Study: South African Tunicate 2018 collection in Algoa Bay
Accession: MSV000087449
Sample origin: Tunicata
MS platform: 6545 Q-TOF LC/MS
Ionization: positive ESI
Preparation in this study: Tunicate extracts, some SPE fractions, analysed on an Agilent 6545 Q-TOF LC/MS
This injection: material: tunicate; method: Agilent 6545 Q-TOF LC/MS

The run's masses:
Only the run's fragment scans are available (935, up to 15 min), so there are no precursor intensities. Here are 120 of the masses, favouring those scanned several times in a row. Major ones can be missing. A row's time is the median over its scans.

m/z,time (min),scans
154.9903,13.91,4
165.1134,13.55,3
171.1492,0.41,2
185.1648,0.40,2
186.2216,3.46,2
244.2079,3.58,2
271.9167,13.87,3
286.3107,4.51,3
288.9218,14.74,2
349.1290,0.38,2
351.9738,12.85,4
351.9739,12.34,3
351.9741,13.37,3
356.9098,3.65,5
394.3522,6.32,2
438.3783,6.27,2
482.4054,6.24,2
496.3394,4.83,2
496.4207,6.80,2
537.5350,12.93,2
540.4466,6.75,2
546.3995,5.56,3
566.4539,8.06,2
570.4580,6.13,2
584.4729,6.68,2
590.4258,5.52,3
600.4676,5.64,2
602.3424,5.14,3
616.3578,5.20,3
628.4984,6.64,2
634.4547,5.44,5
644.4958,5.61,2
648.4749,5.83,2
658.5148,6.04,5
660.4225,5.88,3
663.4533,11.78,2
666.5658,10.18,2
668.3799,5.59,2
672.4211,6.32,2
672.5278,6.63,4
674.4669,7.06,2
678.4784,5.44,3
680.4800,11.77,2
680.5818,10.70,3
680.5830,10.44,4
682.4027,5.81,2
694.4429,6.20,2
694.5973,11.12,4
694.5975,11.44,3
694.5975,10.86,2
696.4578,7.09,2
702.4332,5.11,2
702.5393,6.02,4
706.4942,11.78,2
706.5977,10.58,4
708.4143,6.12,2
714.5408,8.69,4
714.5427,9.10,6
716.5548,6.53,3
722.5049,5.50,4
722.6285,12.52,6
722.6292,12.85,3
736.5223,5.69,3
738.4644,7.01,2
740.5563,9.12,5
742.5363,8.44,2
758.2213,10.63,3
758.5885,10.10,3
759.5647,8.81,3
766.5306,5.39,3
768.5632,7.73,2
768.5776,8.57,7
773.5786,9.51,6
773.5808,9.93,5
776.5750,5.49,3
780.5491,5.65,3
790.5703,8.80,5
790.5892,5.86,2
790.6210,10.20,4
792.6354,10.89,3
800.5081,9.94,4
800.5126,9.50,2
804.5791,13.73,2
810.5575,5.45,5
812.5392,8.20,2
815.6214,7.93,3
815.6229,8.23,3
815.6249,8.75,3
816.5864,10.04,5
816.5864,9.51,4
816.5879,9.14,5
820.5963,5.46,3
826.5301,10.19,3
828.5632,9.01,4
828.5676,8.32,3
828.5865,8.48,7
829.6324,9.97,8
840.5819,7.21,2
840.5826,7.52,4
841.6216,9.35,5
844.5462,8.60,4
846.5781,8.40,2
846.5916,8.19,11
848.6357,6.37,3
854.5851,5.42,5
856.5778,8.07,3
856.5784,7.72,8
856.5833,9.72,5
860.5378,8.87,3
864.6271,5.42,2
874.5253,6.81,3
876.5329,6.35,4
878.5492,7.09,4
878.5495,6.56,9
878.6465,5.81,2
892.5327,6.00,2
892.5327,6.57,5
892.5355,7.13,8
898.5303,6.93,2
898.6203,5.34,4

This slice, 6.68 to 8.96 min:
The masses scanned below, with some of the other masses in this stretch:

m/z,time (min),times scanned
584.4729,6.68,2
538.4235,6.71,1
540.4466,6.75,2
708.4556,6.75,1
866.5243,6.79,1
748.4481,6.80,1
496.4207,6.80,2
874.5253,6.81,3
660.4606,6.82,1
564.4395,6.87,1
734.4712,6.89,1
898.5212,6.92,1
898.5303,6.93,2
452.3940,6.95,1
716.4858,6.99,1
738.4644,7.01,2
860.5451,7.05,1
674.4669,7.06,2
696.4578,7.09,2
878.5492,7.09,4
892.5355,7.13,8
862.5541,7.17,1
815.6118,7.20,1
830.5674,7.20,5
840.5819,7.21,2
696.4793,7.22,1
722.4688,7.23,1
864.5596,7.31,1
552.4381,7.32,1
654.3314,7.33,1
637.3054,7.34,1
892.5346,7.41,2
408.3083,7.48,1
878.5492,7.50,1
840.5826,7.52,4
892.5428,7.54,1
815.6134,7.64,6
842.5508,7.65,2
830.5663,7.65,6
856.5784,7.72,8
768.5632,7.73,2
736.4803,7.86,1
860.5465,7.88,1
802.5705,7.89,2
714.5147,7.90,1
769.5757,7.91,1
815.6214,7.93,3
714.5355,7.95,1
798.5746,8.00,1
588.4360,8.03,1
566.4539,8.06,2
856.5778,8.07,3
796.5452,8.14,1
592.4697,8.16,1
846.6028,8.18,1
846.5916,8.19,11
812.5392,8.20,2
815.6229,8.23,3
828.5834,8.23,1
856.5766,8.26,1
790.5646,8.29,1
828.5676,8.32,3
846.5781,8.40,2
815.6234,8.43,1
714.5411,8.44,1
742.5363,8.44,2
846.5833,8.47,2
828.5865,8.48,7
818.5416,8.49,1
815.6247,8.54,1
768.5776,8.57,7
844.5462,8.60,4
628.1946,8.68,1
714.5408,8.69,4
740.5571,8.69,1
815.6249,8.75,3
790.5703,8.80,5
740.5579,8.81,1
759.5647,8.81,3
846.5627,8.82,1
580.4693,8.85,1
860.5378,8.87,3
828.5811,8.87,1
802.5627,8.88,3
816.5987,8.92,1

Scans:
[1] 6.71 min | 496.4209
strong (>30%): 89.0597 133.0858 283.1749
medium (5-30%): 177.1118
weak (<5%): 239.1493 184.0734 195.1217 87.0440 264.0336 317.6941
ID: C26H58NO7+; most likely C26H54O7 as [M+NH4]+. No structure assigned. Class: Organooxygen compounds.
Peak formulas, by exact mass: 283.1749 C12H27O7+

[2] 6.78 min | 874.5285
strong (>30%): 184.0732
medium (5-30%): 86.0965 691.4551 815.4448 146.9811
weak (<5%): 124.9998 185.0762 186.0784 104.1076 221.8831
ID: Best ion formula, uncertain: C48H77NO11P+. Class: Glycerophospholipids.
Peak formulas, by exact mass: 86.0965 C5H12N+

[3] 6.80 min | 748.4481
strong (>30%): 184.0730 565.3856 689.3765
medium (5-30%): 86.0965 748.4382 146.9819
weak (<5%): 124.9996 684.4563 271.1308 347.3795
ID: Mass differences fit C3H9N to 689.3765. Low-mass fragments fit 86.0965 C5H12N+.

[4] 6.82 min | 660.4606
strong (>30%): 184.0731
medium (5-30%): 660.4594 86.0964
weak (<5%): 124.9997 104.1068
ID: Ion formula C35H67NO8P+; adduct and structure open. Class: Glycerophospholipids.
Peak formulas, by exact mass: 86.0964 C5H12N+; 124.9997 C2H6O4P+; 660.4594 C35H67NO8P+ precursor

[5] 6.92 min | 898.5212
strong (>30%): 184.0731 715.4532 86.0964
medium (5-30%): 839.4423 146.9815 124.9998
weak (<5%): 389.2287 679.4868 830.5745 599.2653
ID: Best ion formula, uncertain: C48H78NNaO11P+.
Peak formulas, by exact mass: 86.0964 C5H12N+; 146.9815 C2H5NaO4P+

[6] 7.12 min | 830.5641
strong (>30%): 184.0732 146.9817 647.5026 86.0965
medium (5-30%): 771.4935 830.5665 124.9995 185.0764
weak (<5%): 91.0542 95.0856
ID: Ion formula C46H82NNaO8P+; adduct and structure open. Class: Glycerophospholipids.
Peak formulas, by exact mass: 86.0965 C5H12N+; 146.9817 C2H5NaO4P+; 771.4935 C43H73NaO8P+ (loss of C3H9N); 830.5665 C46H82NNaO8P+ precursor

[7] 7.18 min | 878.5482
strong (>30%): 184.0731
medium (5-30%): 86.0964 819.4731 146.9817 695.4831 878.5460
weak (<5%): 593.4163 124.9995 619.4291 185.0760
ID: Mass differences fit C3H9N to 819.4731. Low-mass fragments fit 86.0964 C5H12N+.

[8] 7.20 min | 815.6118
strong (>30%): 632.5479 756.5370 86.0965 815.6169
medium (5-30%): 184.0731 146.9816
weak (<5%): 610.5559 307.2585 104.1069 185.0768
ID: Mass differences fit C3H9N to 756.5370. Low-mass fragments fit 86.0965 C5H12N+.

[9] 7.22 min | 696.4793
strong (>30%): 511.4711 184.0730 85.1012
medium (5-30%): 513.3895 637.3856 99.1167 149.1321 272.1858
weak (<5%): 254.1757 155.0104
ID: Low-mass fragments fit 149.1321 C11H17+, 99.1167 C7H15+, 85.1012 C6H13+.

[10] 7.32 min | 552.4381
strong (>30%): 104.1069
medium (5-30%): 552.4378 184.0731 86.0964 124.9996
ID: A weak lead: LPC O-21:0, C29H62NO6P, [M+H]+.
Peak formulas, by exact mass: 86.0964 C5H12N+; 104.1069 C5H14NO+; 124.9996 C2H6O4P+; 552.4378 C29H63NO6P+ precursor

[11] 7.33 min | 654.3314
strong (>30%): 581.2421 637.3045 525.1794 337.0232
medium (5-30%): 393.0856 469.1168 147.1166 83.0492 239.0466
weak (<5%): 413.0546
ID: [M+NH4]+ of C33H50O8P2; best candidate, uncertain: CC(C)(C)c1ccc(OP2(=O)OCC3(CO2)COP(=O)(Oc2ccc(C(C)(C)C)cc2C(C)(C)C)OC3)c(C(C)(C)C)c1. Class: Organic phosphoric acids and derivatives.
Peak formulas, by exact mass: 83.0492 C5H7O+; 147.1166 C11H15+; 239.0466 C11H12O4P+; 337.0232 C11H15O8P2+; 393.0856 C15H23O8P2+; 469.1168 C21H27O8P2+ (loss of C12H27N); 525.1794 C25H35O8P2+ (loss of C8H19N); 581.2421 C29H43O8P2+ (loss of C4H11N); 637.3045 C33H51O8P2+ (loss of NH3)
Chance of each structure for C33H50O8P2 [M+NH4]+: CC(C)(C)c1ccc(OP2(=O)OCC3(CO2)COP(=O)(Oc2ccc(C(C)(C)C)cc2C(C)(C)C)OC3)c(C(C)(C)C)c1 (0.66); none of these (0.34)

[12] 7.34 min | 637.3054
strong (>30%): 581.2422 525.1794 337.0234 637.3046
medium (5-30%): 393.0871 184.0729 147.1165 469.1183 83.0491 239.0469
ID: Comes out with scan 11, and the two masses fit one molecule, C33H50O8P2, as [M+NH4]+ there and [M+H]+ here. [M+H]+ of C33H50O8P2; best candidate, uncertain: CC(C)(C)c1ccc(OP2(=O)OCC3(CO2)COP(=O)(Oc2ccc(C(C)(C)C)cc2C(C)(C)C)OC3)c(C(C)(C)C)c1. Class: Organic phosphoric acids and derivatives.
Peak formulas, by exact mass: 83.0491 C5H7O+; 147.1165 C11H15+; 239.0469 C11H12O4P+; 337.0234 C11H15O8P2+; 393.0871 C15H23O8P2+; 469.1183 C21H27O8P2+ (loss of C12H24); 525.1794 C25H35O8P2+ (loss of C8H16); 581.2422 C29H43O8P2+ (loss of C4H8); 637.3046 C33H51O8P2+ precursor
Chance of each structure for C33H50O8P2 [M+H]+: CC(C)(C)c1ccc(OP2(=O)OCC3(CO2)COP(=O)(Oc2ccc(C(C)(C)C)cc2C(C)(C)C)OC3)c(C(C)(C)C)c1 (0.64); none of these (0.36)

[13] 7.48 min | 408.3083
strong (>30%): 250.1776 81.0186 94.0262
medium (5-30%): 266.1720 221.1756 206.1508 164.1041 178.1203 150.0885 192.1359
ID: Tentative formulas, best first: C22H43NNaO4+ 0.08.

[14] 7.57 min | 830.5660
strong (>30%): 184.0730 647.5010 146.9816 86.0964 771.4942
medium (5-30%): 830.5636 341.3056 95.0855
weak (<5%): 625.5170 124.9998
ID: Best ion formula, uncertain: C46H82NNaO8P+. Class: Glycerophospholipids. This scan alone may not settle the call.
Peak formulas, by exact mass: 86.0964 C5H12N+; 95.0855 C7H11+; 146.9816 C2H5NaO4P+; 341.3056 C21H41O3+; 771.4942 C43H73NaO8P+ (loss of C3H9N); 830.5636 C46H82NNaO8P+ precursor

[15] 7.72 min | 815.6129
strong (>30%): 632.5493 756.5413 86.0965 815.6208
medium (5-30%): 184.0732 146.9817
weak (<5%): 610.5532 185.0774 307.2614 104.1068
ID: Mass differences fit C3H9N to 756.5413. Low-mass fragments fit 86.0965 C5H12N+.

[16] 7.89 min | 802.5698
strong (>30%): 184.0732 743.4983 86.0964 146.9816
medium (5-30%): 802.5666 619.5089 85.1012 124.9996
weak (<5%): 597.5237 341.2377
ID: Best ion formula, uncertain: C45H82NNaO7P+. Class: Glycerophospholipids.
Peak formulas, by exact mass: 85.1012 C6H13+; 86.0964 C5H12N+; 146.9816 C2H5NaO4P+; 619.5089 C42H67O3+; 743.4983 C42H73NaO7P+ (loss of C3H9N); 802.5666 C45H82NNaO7P+ precursor

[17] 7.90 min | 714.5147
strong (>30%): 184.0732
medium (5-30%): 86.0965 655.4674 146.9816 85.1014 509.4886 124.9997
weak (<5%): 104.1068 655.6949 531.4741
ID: Low-mass fragments fit 86.0965 C5H12N+, 85.1014 C6H13+.

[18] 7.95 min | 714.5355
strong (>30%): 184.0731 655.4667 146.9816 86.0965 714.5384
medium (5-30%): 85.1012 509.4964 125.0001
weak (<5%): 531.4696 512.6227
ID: Low-mass fragments fit 86.0965 C5H12N+, 85.1012 C6H13+.

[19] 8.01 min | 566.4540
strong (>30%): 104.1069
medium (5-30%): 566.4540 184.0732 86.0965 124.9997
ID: Ion formula C30H65NO6P+; adduct and structure open. Class: Glycerophospholipids.
Peak formulas, by exact mass: 86.0965 C5H12N+; 104.1069 C5H14NO+; 124.9997 C2H6O4P+; 566.4540 C30H65NO6P+ precursor

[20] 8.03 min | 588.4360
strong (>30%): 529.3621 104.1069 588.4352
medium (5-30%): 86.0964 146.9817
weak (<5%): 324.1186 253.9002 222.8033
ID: Likely the lipid LPC O-22:0 (C30H64NO6P, [M+Na]+).
Peak formulas, by exact mass: 86.0964 C5H12N+; 104.1069 C5H14NO+; 146.9817 C2H5NaO4P+; 529.3621 C27H55NaO6P+ (loss of C3H9N); 588.4352 C30H64NNaO6P+ precursor

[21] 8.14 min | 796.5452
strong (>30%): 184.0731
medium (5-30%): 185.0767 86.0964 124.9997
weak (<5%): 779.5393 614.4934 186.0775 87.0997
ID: C44H79NO9P+; most likely C44H78NO9P as [M+H]+. No structure assigned. Class: Glycerophospholipids.
Peak formulas, by exact mass: 86.0964 C5H12N+; 124.9997 C2H6O4P+

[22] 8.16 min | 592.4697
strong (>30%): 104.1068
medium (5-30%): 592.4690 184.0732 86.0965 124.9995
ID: [M+H]+ of LPC O-24:1, C32H66NO6P.
Peak formulas, by exact mass: 86.0965 C5H12N+; 104.1068 C5H14NO+; 124.9995 C2H6O4P+; 592.4690 C32H67NO6P+ precursor

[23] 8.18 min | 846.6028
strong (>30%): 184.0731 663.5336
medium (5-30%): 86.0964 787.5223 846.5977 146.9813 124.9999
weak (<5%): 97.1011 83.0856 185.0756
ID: Ion formula C47H86NNaO8P+; adduct and structure open. Class: Glycerophospholipids.
Peak formulas, by exact mass: 86.0964 C5H12N+; 146.9813 C2H5NaO4P+; 787.5223 C44H77NaO8P+ (loss of C3H9N); 846.5977 C47H86NNaO8P+ precursor

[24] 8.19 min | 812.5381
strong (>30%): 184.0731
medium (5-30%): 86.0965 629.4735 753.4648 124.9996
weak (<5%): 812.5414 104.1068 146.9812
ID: C44H79NO10P+; most likely C44H78NO10P as [M+H]+. No structure assigned. Class: Glycerophospholipids.
Peak formulas, by exact mass: 86.0965 C5H12N+; 124.9996 C2H6O4P+; 629.4735 C32H70O9P+ (loss of C12H9NO); 812.5414 C44H79NO10P+ precursor

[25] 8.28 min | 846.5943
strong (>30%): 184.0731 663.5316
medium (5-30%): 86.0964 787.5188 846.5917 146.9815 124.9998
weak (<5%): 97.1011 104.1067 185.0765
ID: Ion formula C47H86NNaO8P+; adduct and structure open. Class: Glycerophospholipids.
Peak formulas, by exact mass: 86.0964 C5H12N+; 146.9815 C2H5NaO4P+; 846.5917 C47H86NNaO8P+ precursor

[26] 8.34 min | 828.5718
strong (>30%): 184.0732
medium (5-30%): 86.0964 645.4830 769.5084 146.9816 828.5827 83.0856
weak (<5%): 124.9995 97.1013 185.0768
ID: Best ion formula, uncertain: C45H83NO10P+. This ion alone may not settle the call.
Peak formulas, by exact mass: 83.0856 C6H11+; 86.0964 C5H12N+; 124.9995 C2H6O4P+; 645.4830 C36H70O7P+ (loss of C9H13NO3); 828.5827 C45H83NO10P+ precursor

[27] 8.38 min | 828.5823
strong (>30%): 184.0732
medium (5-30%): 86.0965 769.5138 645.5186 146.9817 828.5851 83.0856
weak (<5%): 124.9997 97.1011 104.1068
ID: Low-mass fragments fit 86.0965 C5H12N+, 83.0856 C6H11+.

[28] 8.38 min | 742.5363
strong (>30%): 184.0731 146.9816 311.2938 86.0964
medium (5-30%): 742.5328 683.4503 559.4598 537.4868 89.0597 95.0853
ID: C41H77NO8P+; most likely C41H76NO8P as [M+H]+. No structure assigned.
Peak formulas, by exact mass: 86.0964 C5H12N+; 95.0853 C7H11+; 311.2938 C20H39O2+; 537.4868 C34H65O4+; 559.4598 C35H61NO4+•; 742.5328 C41H77NO8P+ precursor

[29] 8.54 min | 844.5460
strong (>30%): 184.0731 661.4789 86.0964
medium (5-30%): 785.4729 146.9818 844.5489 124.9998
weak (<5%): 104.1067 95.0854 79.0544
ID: Best ion formula, uncertain: C46H80NNaO9P+.
Peak formulas, by exact mass: 86.0964 C5H12N+; 146.9818 C2H5NaO4P+; 785.4729 C43H71NaO9P+ (loss of C3H9N); 844.5489 C46H80NNaO9P+ precursor

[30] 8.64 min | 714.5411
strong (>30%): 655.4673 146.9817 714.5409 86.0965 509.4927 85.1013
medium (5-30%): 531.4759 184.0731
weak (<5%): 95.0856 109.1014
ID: [M+Na]+ of LPC 30:0, C38H78NO7P.
Peak formulas, by exact mass: 85.1013 C6H13+; 86.0965 C5H12N+; 146.9817 C2H5NaO4P+; 509.4927 C33H65O3+; 655.4673 C35H69NaO7P+ (loss of C3H9N); 714.5409 C38H78NNaO7P+ precursor

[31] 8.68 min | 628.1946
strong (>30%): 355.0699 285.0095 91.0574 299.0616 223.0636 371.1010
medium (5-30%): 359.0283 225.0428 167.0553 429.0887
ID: Reads as siloxane background ion.

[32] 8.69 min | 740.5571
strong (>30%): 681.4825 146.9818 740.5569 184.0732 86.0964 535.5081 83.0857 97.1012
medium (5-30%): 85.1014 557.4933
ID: Best ion formula, uncertain: C40H80NNaO7P+. Class: Glycerophospholipids.
Peak formulas, by exact mass: 83.0857 C6H11+; 85.1014 C6H13+; 86.0964 C5H12N+; 97.1012 C7H13+; 146.9818 C2H5NaO4P+; 557.4933 C37H65O3+; 681.4825 C37H71NaO7P+ (loss of C3H9N); 740.5569 C40H80NNaO7P+ precursor

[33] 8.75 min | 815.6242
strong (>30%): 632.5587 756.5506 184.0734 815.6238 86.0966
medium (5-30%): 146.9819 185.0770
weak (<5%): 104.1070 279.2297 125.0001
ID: C43H89N2NaO8P+; most likely C43H89N2O8P as [M+Na]+. No structure assigned. This scan alone may not settle the call.
Peak formulas, by exact mass: 86.0966 C5H12N+; 104.1070 C5H14NO+; 146.9819 C2H5NaO4P+; 279.2297 C16H32NaO2+; 756.5506 C40H80NNaO8P+ (loss of C3H9N); 815.6238 C43H89N2NaO8P+ precursor

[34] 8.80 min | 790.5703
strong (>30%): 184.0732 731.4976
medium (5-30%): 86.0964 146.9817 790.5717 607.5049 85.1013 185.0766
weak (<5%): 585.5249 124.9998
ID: Best ion formula, uncertain: C44H82NNaO7P+. Class: Glycerophospholipids.
Peak formulas, by exact mass: 85.1013 C6H13+; 86.0964 C5H12N+; 146.9817 C2H5NaO4P+; 585.5249 C39H69O3+; 731.4976 C41H73NaO7P+ (loss of C3H9N); 790.5717 C44H82NNaO7P+ precursor

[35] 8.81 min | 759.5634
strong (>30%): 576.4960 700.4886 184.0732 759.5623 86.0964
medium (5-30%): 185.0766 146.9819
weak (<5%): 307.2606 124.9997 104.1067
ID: A weak lead: SM 34:0;O4, C39H81N2O8P, [M+Na]+.
Peak formulas, by exact mass: 86.0964 C5H12N+; 146.9819 C2H5NaO4P+; 307.2606 C18H36NaO2+; 700.4886 C36H72NNaO8P+ (loss of C3H9N); 759.5623 C39H81N2NaO8P+ precursor

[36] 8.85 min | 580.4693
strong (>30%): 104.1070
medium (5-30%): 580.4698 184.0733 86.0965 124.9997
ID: C31H67NO6P+; most likely C31H66NO6P as [M+H]+. No structure assigned. Class: Glycerophospholipids.
Peak formulas, by exact mass: 86.0965 C5H12N+; 104.1070 C5H14NO+; 124.9997 C2H6O4P+; 580.4698 C31H67NO6P+ precursor

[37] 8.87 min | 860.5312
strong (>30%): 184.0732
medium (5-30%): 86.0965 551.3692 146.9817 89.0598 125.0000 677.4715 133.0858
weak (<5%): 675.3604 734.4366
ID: Low-mass fragments fit 133.0858 C6H13O3+, 89.0598 C4H9O2+, 86.0965 C5H12N+.

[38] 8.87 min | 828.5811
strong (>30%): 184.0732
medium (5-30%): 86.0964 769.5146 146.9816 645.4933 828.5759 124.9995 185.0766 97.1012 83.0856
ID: Low-mass fragments fit 97.1012 C7H13+, 86.0964 C5H12N+, 83.0856 C6H11+.

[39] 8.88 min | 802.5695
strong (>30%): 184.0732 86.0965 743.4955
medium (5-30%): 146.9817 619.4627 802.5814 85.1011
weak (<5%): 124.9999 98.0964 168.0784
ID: Best ion formula, uncertain: C45H82NNaO7P+. Class: Glycerophospholipids.
Peak formulas, by exact mass: 85.1011 C6H13+; 86.0965 C5H12N+; 146.9817 C2H5NaO4P+; 743.4955 C42H73NaO7P+ (loss of C3H9N)

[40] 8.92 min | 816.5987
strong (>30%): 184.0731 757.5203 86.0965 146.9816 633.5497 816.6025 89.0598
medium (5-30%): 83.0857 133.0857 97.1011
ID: Low-mass fragments fit 133.0857 C6H13O3+, 97.1011 C7H13+, 89.0598 C4H9O2+, 86.0965 C5H12N+, 83.0857 C6H11+. Commonly read as 133.0857 (polyethylene glycol unit), 89.0598 (polyethylene glycol unit), though other structures fit.

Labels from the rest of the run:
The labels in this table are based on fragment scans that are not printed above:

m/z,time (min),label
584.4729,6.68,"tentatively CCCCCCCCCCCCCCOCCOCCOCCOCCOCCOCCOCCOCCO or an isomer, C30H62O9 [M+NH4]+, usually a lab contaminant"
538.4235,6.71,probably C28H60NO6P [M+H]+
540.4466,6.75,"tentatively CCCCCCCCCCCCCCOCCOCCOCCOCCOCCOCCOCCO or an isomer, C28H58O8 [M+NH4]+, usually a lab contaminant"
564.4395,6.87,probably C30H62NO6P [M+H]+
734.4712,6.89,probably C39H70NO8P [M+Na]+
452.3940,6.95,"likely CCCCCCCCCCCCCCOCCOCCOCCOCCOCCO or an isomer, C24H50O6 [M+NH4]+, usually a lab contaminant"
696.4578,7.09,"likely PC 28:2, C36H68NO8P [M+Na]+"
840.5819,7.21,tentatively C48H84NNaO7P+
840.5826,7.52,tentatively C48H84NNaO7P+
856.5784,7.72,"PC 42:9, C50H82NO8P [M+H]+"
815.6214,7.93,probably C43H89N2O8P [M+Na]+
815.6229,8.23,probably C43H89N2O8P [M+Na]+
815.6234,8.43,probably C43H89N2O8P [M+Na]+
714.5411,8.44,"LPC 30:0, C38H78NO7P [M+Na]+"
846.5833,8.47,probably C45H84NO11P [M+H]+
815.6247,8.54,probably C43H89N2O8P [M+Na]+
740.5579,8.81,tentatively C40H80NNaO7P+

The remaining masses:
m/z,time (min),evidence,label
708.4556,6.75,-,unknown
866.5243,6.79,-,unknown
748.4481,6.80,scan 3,unknown
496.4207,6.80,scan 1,"probably C26H54O7 [M+NH4]+, in a PEG-type series, so probably a contaminant"
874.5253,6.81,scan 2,tentatively C48H77NO11P+
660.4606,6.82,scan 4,C35H67NO8P+
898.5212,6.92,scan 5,tentatively C48H78NNaO11P+
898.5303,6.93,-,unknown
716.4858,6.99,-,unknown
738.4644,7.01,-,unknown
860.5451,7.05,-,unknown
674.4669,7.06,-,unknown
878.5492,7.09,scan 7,unknown
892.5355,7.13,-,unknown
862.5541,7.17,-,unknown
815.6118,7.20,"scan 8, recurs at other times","unknown (perhaps background, or a peak's tail)"
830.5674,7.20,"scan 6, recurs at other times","C46H82NNaO8P+ (perhaps background, or a peak's tail)"
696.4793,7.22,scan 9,unknown
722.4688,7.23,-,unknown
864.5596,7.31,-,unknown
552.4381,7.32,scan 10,"tentatively LPC O-21:0, C29H62NO6P [M+H]+"
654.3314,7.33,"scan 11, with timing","probably [M+NH4]+ of the molecule that gives 637.3054 (C33H50O8P2), usually a lab contaminant"
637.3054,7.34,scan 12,"tentatively CC(C)(C)c1ccc(OP2(=O)OCC3(CO2)COP(=O)(Oc2ccc(C(C)(C)C)cc2C(C)(C)C)OC3)c(C(C)(C)C)c1, C33H50O8P2 [M+H]+, usually a lab contaminant"
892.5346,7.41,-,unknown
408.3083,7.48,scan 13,unknown
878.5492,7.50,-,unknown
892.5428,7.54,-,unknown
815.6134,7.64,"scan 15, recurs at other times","unknown (perhaps background, or a peak's tail)"
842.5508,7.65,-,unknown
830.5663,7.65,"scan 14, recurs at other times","tentatively C46H82NNaO8P+ (perhaps background, or a peak's tail)"
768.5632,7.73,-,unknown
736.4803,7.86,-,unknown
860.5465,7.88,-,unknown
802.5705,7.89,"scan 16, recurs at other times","tentatively C45H82NNaO7P+ (perhaps background, or a peak's tail)"
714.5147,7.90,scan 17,unknown
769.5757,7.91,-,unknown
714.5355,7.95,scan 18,unknown
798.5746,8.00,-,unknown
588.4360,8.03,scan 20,"likely LPC O-22:0, C30H64NO6P [M+Na]+"
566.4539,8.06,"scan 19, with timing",probably [M+H]+ of the molecule that gives 588.4360 (likely LPC O-22:0)
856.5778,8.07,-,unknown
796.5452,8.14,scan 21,probably C44H78NO9P [M+H]+
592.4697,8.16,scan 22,"LPC O-24:1, C32H66NO6P [M+H]+"
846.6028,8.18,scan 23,C47H86NNaO8P+
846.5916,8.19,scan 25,C47H86NNaO8P+
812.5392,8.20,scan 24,probably C44H78NO10P [M+H]+
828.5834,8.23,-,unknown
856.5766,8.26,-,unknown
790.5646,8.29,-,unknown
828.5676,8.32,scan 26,tentatively C45H83NO10P+
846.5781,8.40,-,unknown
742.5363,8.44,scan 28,probably C41H76NO8P [M+H]+
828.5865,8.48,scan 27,unknown
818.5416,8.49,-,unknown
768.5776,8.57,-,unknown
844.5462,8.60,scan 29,tentatively C46H80NNaO9P+
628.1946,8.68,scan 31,probably a siloxane background ion
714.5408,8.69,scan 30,"LPC 30:0, C38H78NO7P [M+Na]+"
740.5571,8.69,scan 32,tentatively C40H80NNaO7P+
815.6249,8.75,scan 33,probably C43H89N2O8P [M+Na]+
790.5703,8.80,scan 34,tentatively C44H82NNaO7P+
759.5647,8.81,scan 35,"tentatively SM 34:0;O4, C39H81N2O8P [M+Na]+"
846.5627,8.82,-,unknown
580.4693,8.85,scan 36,probably C31H66NO6P [M+H]+
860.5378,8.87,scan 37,unknown
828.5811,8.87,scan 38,unknown
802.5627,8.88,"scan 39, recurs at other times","tentatively C45H82NNaO7P+ (perhaps background, or a peak's tail)"
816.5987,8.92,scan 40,unknown

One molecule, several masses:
- At 7.34 min, 2 masses probably come from one molecule, tentatively CC(C)(C)c1ccc(OP2(=O)OCC3(CO2)COP(=O)(Oc2ccc(C(C)(C)C)cc2C(C)(C)C)OC3)c(C(C)(C)C)c1 (C33H50O8P2), usually a lab contaminant: 637.3054 [M+H]+ and 654.3314 [M+NH4]+.
- At 8.03 min, 2 masses probably come from one molecule, likely LPC O-22:0 (C30H64NO6P): 588.4360 [M+Na]+ and 566.4539 [M+H]+.